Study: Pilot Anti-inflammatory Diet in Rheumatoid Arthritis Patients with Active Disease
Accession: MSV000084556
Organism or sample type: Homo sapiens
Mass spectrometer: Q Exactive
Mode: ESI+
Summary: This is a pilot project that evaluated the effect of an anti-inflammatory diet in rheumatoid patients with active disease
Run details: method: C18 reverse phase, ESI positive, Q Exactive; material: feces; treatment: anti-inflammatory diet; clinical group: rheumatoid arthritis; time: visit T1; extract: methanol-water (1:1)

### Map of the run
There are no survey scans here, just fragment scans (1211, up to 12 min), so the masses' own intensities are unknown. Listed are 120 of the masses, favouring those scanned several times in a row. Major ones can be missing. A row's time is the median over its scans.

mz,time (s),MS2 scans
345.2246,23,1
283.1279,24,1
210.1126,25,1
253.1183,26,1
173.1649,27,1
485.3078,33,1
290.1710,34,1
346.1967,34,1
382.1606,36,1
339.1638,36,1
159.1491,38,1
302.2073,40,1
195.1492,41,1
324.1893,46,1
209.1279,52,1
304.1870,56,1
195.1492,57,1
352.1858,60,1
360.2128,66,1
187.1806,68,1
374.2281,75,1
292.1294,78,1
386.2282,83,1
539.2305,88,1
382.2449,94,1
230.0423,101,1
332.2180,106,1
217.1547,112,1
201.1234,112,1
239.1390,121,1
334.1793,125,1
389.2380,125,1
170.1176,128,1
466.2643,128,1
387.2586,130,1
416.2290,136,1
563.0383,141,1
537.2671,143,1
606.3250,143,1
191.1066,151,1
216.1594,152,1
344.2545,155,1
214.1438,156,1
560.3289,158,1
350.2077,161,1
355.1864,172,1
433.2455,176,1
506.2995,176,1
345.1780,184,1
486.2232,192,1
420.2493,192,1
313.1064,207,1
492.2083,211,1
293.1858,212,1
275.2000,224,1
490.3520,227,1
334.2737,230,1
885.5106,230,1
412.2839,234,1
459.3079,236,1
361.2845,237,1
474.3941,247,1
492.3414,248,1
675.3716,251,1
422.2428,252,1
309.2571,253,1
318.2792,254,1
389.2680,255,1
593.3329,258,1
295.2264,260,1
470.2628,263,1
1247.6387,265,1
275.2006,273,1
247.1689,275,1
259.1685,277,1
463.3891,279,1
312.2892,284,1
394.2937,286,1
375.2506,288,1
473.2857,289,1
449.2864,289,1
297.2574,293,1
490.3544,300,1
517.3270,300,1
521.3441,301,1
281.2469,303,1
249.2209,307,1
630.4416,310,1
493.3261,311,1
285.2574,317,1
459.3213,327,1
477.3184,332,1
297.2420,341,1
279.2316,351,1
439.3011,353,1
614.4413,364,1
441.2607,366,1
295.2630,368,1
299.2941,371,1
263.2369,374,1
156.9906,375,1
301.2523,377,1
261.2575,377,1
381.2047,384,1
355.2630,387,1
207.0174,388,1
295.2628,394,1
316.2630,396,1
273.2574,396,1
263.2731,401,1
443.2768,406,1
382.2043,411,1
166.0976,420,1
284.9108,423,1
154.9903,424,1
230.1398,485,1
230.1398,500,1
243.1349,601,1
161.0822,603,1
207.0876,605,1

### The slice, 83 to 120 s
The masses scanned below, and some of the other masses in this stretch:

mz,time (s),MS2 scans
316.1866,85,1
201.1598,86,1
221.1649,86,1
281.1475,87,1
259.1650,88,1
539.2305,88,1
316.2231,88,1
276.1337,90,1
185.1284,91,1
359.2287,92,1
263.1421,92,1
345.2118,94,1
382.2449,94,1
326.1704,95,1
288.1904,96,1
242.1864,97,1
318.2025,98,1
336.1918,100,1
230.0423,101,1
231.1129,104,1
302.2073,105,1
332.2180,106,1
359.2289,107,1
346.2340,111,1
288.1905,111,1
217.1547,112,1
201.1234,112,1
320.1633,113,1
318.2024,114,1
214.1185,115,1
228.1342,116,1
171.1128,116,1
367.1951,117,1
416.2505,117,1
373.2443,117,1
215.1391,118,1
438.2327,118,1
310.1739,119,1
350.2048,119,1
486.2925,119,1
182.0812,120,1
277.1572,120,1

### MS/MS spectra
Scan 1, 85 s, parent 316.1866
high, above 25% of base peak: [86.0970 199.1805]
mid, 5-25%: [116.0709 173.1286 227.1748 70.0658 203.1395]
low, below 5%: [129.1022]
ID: C14H26N3O5+; most likely C14H25N3O5 as [M+H]+. No structure assigned. Estimated probability 0.98.
Structure candidates for C14H25N3O5 [M+H]+, most likely first: Ser-Ile-Pro, CCC(C)C(NC(=O)C(N)CO)C(=O)N1CCCC1C(=O)O 0.17; Ser-Leu-Pro, CC(C)CC(NC(=O)C(N)CO)C(=O)N1CCCC1C(=O)O 0.05; Ile-Ser-Pro, CCC(C)C(N)C(=O)NC(CO)C(=O)N1CCCC1C(=O)O 0.05; other 0.73
Peak assignments: m/z 227.1748 C12H23N2O2+; m/z 203.1395 C9H19N2O3+; m/z 199.1805 C11H23N2O+; m/z 173.1286 C8H17N2O2+; m/z 129.1022 C6H13N2O+; m/z 116.0709 C5H10NO2+; m/z 86.0970 C5H12N+; m/z 70.0658 C4H8N+

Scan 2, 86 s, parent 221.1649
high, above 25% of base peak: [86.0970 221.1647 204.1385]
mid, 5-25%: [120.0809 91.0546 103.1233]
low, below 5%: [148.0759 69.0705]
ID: C13H21N2O+; most likely C13H20N2O as [M+H]+. No structure assigned. Estimated probability 0.99.
Structure candidates for C13H20N2O [M+H]+, most likely first: N-(5-aminopentyl)-2-phenylacetamide, NCCCCCNC(=O)Cc1ccccc1 (in silico) 0.23; other 0.77
Peak assignments: m/z 221.1647 C13H21N2O+ (precursor); m/z 204.1385 C13H18NO+; m/z 148.0759 C9H10NO+; m/z 120.0809 C8H10N+; m/z 103.1233 C5H15N2+; m/z 91.0546 C7H7+; m/z 86.0970 C5H12N+; m/z 69.0705 C5H9+

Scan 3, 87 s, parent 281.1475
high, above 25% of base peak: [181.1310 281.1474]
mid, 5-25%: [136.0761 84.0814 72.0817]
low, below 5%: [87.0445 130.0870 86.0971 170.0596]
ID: C12H22N2NaO4+; most likely C12H22N2O4 as [M+Na]+. No structure assigned. This ion alone may not settle the call. Estimated probability 0.93.
Peak assignments: m/z 281.1474 C12H22N2NaO4+ (precursor); m/z 181.1310 C8H18N2NaO+; m/z 136.0761 C8H10NO+; m/z 130.0870 C6H12NO2+; m/z 87.0445 C4H7O2+; m/z 86.0971 C5H12N+; m/z 84.0814 C5H10N+; m/z 72.0817 C4H10N+

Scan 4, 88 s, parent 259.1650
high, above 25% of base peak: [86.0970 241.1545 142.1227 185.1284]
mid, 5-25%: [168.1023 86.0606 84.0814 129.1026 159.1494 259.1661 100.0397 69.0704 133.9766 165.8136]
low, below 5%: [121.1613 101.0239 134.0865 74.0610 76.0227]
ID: Elutes with scan 3, and together they fit one molecule, C12H22N2O4, as [M+Na]+ there and [M+H]+ here. So this ion is probably C12H23N2O4+.
Structure candidates for C12H22N2O4 [M+H]+, most likely first: CCC(=O)NCCCCCNC(=O)CCC(=O)O (in silico) 0.22; other 0.78
Peak assignments: m/z 259.1661 C12H23N2O4+ (precursor); m/z 241.1545 C12H21N2O3+; m/z 185.1284 C9H17N2O2+; m/z 168.1023 C9H14NO2+; m/z 159.1494 C8H19N2O+; m/z 142.1227 C8H16NO+; m/z 129.1026 C6H13N2O+; m/z 101.0239 C4H5O3+; m/z 100.0397 C4H6NO2+; m/z 86.0970 C5H12N+; m/z 86.0606 C4H8NO+; m/z 84.0814 C5H10N+; m/z 74.0610 C3H8NO+; m/z 69.0704 C5H9+

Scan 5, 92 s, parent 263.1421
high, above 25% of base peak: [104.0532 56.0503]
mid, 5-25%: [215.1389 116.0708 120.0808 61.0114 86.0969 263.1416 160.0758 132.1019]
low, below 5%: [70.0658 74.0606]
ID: C11H23N2O3S+; most likely C11H22N2O3S as [M+H]+. No structure assigned. Estimated probability 0.98. Class: Carboxylic acids and derivatives.
Peak assignments: m/z 263.1416 C11H23N2O3S+ (precursor); m/z 215.1389 C10H19N2O3+; m/z 132.1019 C6H14NO2+; m/z 120.0808 C8H10N+; m/z 116.0708 C5H10NO2+; m/z 104.0532 C4H10NS+; m/z 86.0969 C5H12N+; m/z 74.0606 C3H8NO+; m/z 70.0658 C4H8N+; m/z 61.0114 C2H5S+; m/z 56.0503 C3H6N+

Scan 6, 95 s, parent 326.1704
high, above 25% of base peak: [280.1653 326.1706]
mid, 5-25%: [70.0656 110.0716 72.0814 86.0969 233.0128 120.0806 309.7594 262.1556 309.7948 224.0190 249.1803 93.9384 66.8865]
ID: Best ion formula, uncertain: C15H24N3O5+. Estimated probability 0.82.
Structure candidates for C15H23N3O5 [M+H]+, most likely first: O=C(O)CCCCCCCC(=O)NC(Cc1cnc[nH]1)C(=O)O (in silico) 0.18; other 0.82
Peak assignments: m/z 326.1706 C15H24N3O5+ (precursor); m/z 280.1653 C14H22N3O3+; m/z 262.1556 C14H20N3O2+; m/z 120.0806 C8H10N+; m/z 110.0716 C5H8N3+; m/z 86.0969 C5H12N+; m/z 72.0814 C4H10N+; m/z 70.0656 C4H8N+

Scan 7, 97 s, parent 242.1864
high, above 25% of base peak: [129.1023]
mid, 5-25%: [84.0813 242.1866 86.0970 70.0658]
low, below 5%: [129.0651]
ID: Ion formula C12H24N3O2+; adduct and structure open. Estimated probability 0.98. Class: Carboxylic acids and derivatives.
Structure candidates, most likely first: isoleucyl-lysine, CCC(C)C(N)C(=O)NC(CCCCN)C(=O)O as [M+H-H2O]+ 0.09; 3-(4-aminobutyl)-6-(2-methylpropyl)piperazine-2,5-dione, CC(C)CC1NC(=O)C(CCCCN)NC1=O as [M+H]+ 0.08; other 0.83
Peak assignments: m/z 242.1866 C12H24N3O2+ (precursor); m/z 129.1023 C6H13N2O+; m/z 129.0651 C5H9N2O2+; m/z 86.0970 C5H12N+; m/z 84.0813 C5H10N+; m/z 70.0658 C4H8N+

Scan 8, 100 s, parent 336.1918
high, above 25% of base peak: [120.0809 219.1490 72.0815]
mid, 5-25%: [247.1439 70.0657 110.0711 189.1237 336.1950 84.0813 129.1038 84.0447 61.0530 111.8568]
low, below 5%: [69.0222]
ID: C17H26N3O4+; most likely C17H25N3O4 as [M+H]+. No structure assigned. Estimated probability 0.99.
Structure candidates for C17H25N3O4 [M+H]+, most likely first: Phe-Val-Ala, CC(NC(=O)C(NC(=O)C(N)Cc1ccccc1)C(C)C)C(=O)O 0.45; Phe-Ala-Val, CC(NC(=O)C(N)Cc1ccccc1)C(=O)NC(C(=O)O)C(C)C 0.08; other 0.47
Peak assignments: m/z 336.1950 C17H26N3O4+ (precursor); m/z 247.1439 C14H19N2O2+; m/z 219.1490 C13H19N2O+; m/z 189.1237 C8H17N2O3+; m/z 120.0809 C8H10N+; m/z 110.0711 C5H8N3+; m/z 84.0813 C5H10N+; m/z 84.0447 C4H6NO+; m/z 72.0815 C4H10N+; m/z 70.0657 C4H8N+

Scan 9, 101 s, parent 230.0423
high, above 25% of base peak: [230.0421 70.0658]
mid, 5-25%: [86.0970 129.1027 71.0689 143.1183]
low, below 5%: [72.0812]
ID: Tentative formulas, best first: C5H13NO7P+, score 0.50. Under C5H13NO7P+: assigned product ions: 72.0812 C4H10N+, 70.0658 C4H8N+.

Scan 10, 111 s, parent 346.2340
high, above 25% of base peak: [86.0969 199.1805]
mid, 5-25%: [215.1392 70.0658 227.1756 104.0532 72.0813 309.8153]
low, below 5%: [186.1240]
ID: C16H32N3O5+; most likely C16H31N3O5 as [M+H]+. No structure assigned. Estimated probability 0.96. Class: Polypeptides.
Peak assignments: m/z 227.1756 C12H23N2O2+; m/z 215.1392 C10H19N2O3+; m/z 199.1805 C11H23N2O+; m/z 186.1240 C8H16N3O2+; m/z 86.0969 C5H12N+; m/z 72.0813 C4H10N+; m/z 70.0658 C4H8N+

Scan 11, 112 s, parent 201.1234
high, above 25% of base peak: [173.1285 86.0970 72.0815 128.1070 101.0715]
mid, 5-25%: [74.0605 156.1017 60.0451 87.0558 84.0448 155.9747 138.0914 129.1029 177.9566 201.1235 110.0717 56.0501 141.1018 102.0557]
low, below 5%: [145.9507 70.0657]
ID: Ion formula C9H17N2O3+; adduct and structure open. May be an in-source fragment. Estimated probability 1.00.
Peak assignments: m/z 201.1235 C9H17N2O3+ (precursor); m/z 173.1285 C8H17N2O2+; m/z 156.1017 C8H14NO2+; m/z 141.1018 C7H13N2O+; m/z 138.0914 C8H12NO+; m/z 129.1029 C6H13N2O+; m/z 128.1070 C7H14NO+; m/z 102.0557 C4H8NO2+; m/z 101.0715 C4H9N2O+; m/z 87.0558 C3H7N2O+; m/z 86.0970 C5H12N+; m/z 84.0448 C4H6NO+; m/z 74.0605 C3H8NO+; m/z 72.0815 C4H10N+; m/z 70.0657 C4H8N+; m/z 60.0451 C2H6NO+; m/z 56.0501 C3H6N+

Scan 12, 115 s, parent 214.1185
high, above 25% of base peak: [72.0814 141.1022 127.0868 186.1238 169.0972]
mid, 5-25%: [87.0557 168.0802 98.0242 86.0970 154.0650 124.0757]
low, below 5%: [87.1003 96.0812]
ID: Ion formula C9H16N3O3+; adduct and structure open. Estimated probability 0.97.
Peak assignments: m/z 186.1238 C8H16N3O2+; m/z 169.0972 C8H13N2O2+; m/z 141.1022 C7H13N2O+; m/z 127.0868 C6H11N2O+; m/z 124.0757 C7H10NO+; m/z 98.0242 C4H4NO2+; m/z 96.0812 C6H10N+; m/z 87.0557 C3H7N2O+; m/z 86.0970 C5H12N+; m/z 72.0814 C4H10N+

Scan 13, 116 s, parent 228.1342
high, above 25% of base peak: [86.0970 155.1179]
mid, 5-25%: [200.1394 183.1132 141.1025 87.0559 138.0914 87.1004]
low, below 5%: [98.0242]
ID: Ion formula C10H18N3O3+; adduct and structure open. This ion alone may not settle the call. Estimated probability 0.96.
Peak assignments: m/z 200.1394 C9H18N3O2+; m/z 183.1132 C9H15N2O2+; m/z 155.1179 C8H15N2O+; m/z 141.1025 C7H13N2O+; m/z 138.0914 C8H12NO+; m/z 98.0242 C4H4NO2+; m/z 87.0559 C3H7N2O+; m/z 86.0970 C5H12N+

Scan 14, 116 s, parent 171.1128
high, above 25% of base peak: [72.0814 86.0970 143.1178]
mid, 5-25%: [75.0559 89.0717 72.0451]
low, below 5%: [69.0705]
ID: Ion formula C8H15N2O2+; adduct and structure open. Estimated probability 1.00.
Peak assignments: m/z 143.1178 C7H15N2O+; m/z 89.0717 C3H9N2O+; m/z 86.0970 C5H12N+; m/z 75.0559 C2H7N2O+; m/z 72.0814 C4H10N+; m/z 72.0451 C3H6NO+; m/z 69.0705 C5H9+

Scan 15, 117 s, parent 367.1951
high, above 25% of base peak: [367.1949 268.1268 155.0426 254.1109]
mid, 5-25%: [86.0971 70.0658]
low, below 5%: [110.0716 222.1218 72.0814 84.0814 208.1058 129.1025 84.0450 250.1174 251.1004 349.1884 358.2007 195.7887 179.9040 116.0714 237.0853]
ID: C15H28N4NaO5+; most likely C15H28N4O5 as [M+Na]+. No structure assigned. Estimated probability 0.95.
Peak assignments: m/z 367.1949 C15H28N4NaO5+ (precursor); m/z 268.1268 C10H19N3NaO4+; m/z 254.1109 C9H17N3NaO4+; m/z 251.1004 C10H16N2NaO4+; m/z 250.1174 C10H17N3NaO3+; m/z 237.0853 C9H14N2NaO4+; m/z 222.1218 C9H17N3NaO2+; m/z 208.1058 C8H15N3NaO2+; m/z 155.0426 C4H8N2NaO3+; m/z 129.1025 C6H13N2O+; m/z 116.0714 C5H10NO2+; m/z 110.0716 C5H8N3+; m/z 86.0971 C5H12N+; m/z 84.0814 C5H10N+; m/z 84.0450 C4H6NO+; m/z 72.0814 C4H10N+; m/z 70.0658 C4H8N+

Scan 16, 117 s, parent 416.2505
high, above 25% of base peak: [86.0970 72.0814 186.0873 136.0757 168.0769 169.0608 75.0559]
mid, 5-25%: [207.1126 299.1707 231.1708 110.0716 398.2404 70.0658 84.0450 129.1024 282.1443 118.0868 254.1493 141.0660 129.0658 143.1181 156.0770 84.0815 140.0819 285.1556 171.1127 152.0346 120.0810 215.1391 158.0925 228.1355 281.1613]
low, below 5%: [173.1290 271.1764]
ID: C18H34N5O6+; most likely C18H33N5O6 as [M+H]+. No structure assigned. Estimated probability 0.95.
Peak assignments: m/z 398.2404 C18H32N5O5+; m/z 299.1707 C13H23N4O4+; m/z 285.1556 C12H21N4O4+; m/z 282.1443 C13H20N3O4+; m/z 281.1613 C13H21N4O3+; m/z 271.1764 C12H23N4O3+; m/z 254.1493 C12H20N3O3+; m/z 231.1708 C11H23N2O3+; m/z 215.1391 C10H19N2O3+; m/z 207.1126 C11H15N2O2+; m/z 186.0873 C7H12N3O3+; m/z 173.1290 C8H17N2O2+; m/z 171.1127 C8H15N2O2+; m/z 169.0608 C7H9N2O3+; m/z 168.0769 C7H10N3O2+; m/z 158.0925 C6H12N3O2+; m/z 156.0770 C6H10N3O2+; m/z 152.0346 C7H6NO3+; m/z 143.1181 C7H15N2O+; m/z 141.0660 C6H9N2O2+; m/z 140.0819 C6H10N3O+; m/z 136.0757 C8H10NO+; m/z 129.1024 C6H13N2O+; m/z 129.0658 C5H9N2O2+; m/z 120.0810 C8H10N+; m/z 118.0868 C5H12NO2+; m/z 110.0716 C5H8N3+; m/z 86.0970 C5H12N+; m/z 84.0815 C5H10N+; m/z 84.0450 C4H6NO+; m/z 75.0559 C2H7N2O+; m/z 72.0814 C4H10N+; m/z 70.0658 C4H8N+

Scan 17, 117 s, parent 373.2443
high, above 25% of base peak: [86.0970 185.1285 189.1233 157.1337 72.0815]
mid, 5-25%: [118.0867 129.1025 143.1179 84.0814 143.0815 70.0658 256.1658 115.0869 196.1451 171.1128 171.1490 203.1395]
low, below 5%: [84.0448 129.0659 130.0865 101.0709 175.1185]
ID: C17H33N4O5+; most likely C17H32N4O5 as [M+H]+. No structure assigned. Estimated probability 0.90. Class: Polypeptides.
Peak assignments: m/z 256.1658 C12H22N3O3+; m/z 203.1395 C9H19N2O3+; m/z 196.1451 C10H18N3O+; m/z 189.1233 C8H17N2O3+; m/z 185.1285 C9H17N2O2+; m/z 175.1185 C6H15N4O2+; m/z 171.1490 C9H19N2O+; m/z 171.1128 C8H15N2O2+; m/z 157.1337 C8H17N2O+; m/z 143.1179 C7H15N2O+; m/z 143.0815 C6H11N2O2+; m/z 130.0865 C6H12NO2+; m/z 129.1025 C6H13N2O+; m/z 129.0659 C5H9N2O2+; m/z 118.0867 C5H12NO2+; m/z 115.0869 C5H11N2O+; m/z 101.0709 C4H9N2O+; m/z 86.0970 C5H12N+; m/z 84.0814 C5H10N+; m/z 84.0448 C4H6NO+; m/z 72.0815 C4H10N+; m/z 70.0658 C4H8N+

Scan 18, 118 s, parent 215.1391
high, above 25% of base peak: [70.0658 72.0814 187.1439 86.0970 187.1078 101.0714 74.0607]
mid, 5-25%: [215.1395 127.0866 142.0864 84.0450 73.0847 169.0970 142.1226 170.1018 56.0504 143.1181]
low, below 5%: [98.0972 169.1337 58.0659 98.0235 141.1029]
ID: C10H19N2O3+; most likely C10H18N2O3 as [M+H]+. No structure assigned. Estimated probability 0.85.
Structure candidates for C10H18N2O3 [M+H]+, most likely first: CC(C)CC1NC(=O)C(C(C)O)NC1=O 0.10; 3-butan-2-yl-6-(1-hydroxyethyl)piperazine-2,5-dione, CCC(C)C1NC(=O)C(C(C)O)NC1=O (in silico) 0.05; other 0.85
Peak assignments: m/z 215.1395 C10H19N2O3+ (precursor); m/z 187.1439 C9H19N2O2+; m/z 187.1078 C8H15N2O3+; m/z 169.1337 C9H17N2O+; m/z 169.0970 C8H13N2O2+; m/z 143.1181 C7H15N2O+; m/z 142.1226 C8H16NO+; m/z 142.0864 C7H12NO2+; m/z 141.1029 C7H13N2O+; m/z 127.0866 C6H11N2O+; m/z 101.0714 C4H9N2O+; m/z 98.0972 C6H12N+; m/z 98.0235 C4H4NO2+; m/z 86.0970 C5H12N+; m/z 84.0450 C4H6NO+; m/z 74.0607 C3H8NO+; m/z 72.0814 C4H10N+; m/z 70.0658 C4H8N+; m/z 58.0659 C3H8N+; m/z 56.0504 C3H6N+

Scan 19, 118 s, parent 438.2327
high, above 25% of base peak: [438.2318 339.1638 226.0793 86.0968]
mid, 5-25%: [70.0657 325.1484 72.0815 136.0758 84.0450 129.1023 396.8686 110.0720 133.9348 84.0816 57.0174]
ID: Appears at about the same time as scan 16, and together they fit one molecule, C18H33N5O6, as [M+H]+ there and [M+Na]+ here. The ion is then C18H33N5NaO6+.
Peak assignments: m/z 438.2318 C18H33N5NaO6+ (precursor); m/z 339.1638 C13H24N4NaO5+; m/z 325.1484 C12H22N4NaO5+; m/z 136.0758 C8H10NO+; m/z 129.1023 C6H13N2O+; m/z 110.0720 C5H8N3+; m/z 86.0968 C5H12N+; m/z 84.0816 C5H10N+; m/z 84.0450 C4H6NO+; m/z 72.0815 C4H10N+; m/z 70.0657 C4H8N+

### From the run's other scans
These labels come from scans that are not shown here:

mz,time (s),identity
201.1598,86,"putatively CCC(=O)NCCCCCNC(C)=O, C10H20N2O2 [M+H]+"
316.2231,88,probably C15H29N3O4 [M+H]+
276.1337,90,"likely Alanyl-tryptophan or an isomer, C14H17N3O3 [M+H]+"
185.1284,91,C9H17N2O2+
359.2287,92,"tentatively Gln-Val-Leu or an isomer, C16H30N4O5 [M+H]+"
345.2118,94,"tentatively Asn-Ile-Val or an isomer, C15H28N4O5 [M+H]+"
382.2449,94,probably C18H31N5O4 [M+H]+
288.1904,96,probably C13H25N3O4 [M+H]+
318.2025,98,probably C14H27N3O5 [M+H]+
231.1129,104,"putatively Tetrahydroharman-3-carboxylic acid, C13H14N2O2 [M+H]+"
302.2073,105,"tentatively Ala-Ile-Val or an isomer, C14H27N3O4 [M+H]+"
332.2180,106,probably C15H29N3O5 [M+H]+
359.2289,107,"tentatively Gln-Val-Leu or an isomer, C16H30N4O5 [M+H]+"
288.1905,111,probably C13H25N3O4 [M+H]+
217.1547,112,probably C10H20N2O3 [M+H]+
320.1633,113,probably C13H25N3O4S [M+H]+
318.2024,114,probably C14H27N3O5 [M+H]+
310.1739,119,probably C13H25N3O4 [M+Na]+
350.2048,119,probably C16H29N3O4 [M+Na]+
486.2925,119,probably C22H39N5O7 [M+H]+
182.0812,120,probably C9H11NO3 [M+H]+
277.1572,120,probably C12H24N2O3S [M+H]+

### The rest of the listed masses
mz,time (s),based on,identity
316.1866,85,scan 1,probably C14H25N3O5 [M+H]+
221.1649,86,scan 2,probably C13H20N2O [M+H]+
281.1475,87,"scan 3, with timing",probably [M+Na]+ of the molecule that gives 259.1650 (C12H22N2O4)
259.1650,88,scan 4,probably C12H22N2O4 [M+H]+
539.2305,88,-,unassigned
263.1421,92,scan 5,probably C11H22N2O3S [M+H]+
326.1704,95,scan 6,tentatively C15H24N3O5+
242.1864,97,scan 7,C12H24N3O2+
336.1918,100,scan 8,probably C17H25N3O4 [M+H]+
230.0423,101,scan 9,unassigned
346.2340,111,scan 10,probably C16H31N3O5 [M+H]+
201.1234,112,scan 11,C9H17N2O3+
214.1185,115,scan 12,C9H16N3O3+
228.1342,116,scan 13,probably C10H18N3O3+
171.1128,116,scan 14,C8H15N2O2+
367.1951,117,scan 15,probably C15H28N4O5 [M+Na]+
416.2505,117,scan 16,probably C18H33N5O6 [M+H]+
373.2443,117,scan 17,probably C17H32N4O5 [M+H]+
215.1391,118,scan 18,probably C10H18N2O3 [M+H]+
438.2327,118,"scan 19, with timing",probably [M+Na]+ of the molecule that gives 416.2505 (C18H33N5O6)

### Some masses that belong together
- At 88 s, 2 masses probably come from one molecule, C12H22N2O4: 259.1650 [M+H]+ and 281.1475 [M+Na]+.
- At 117 s, 2 masses probably come from one molecule, C18H33N5O6: 416.2505 [M+H]+ and 438.2327 [M+Na]+.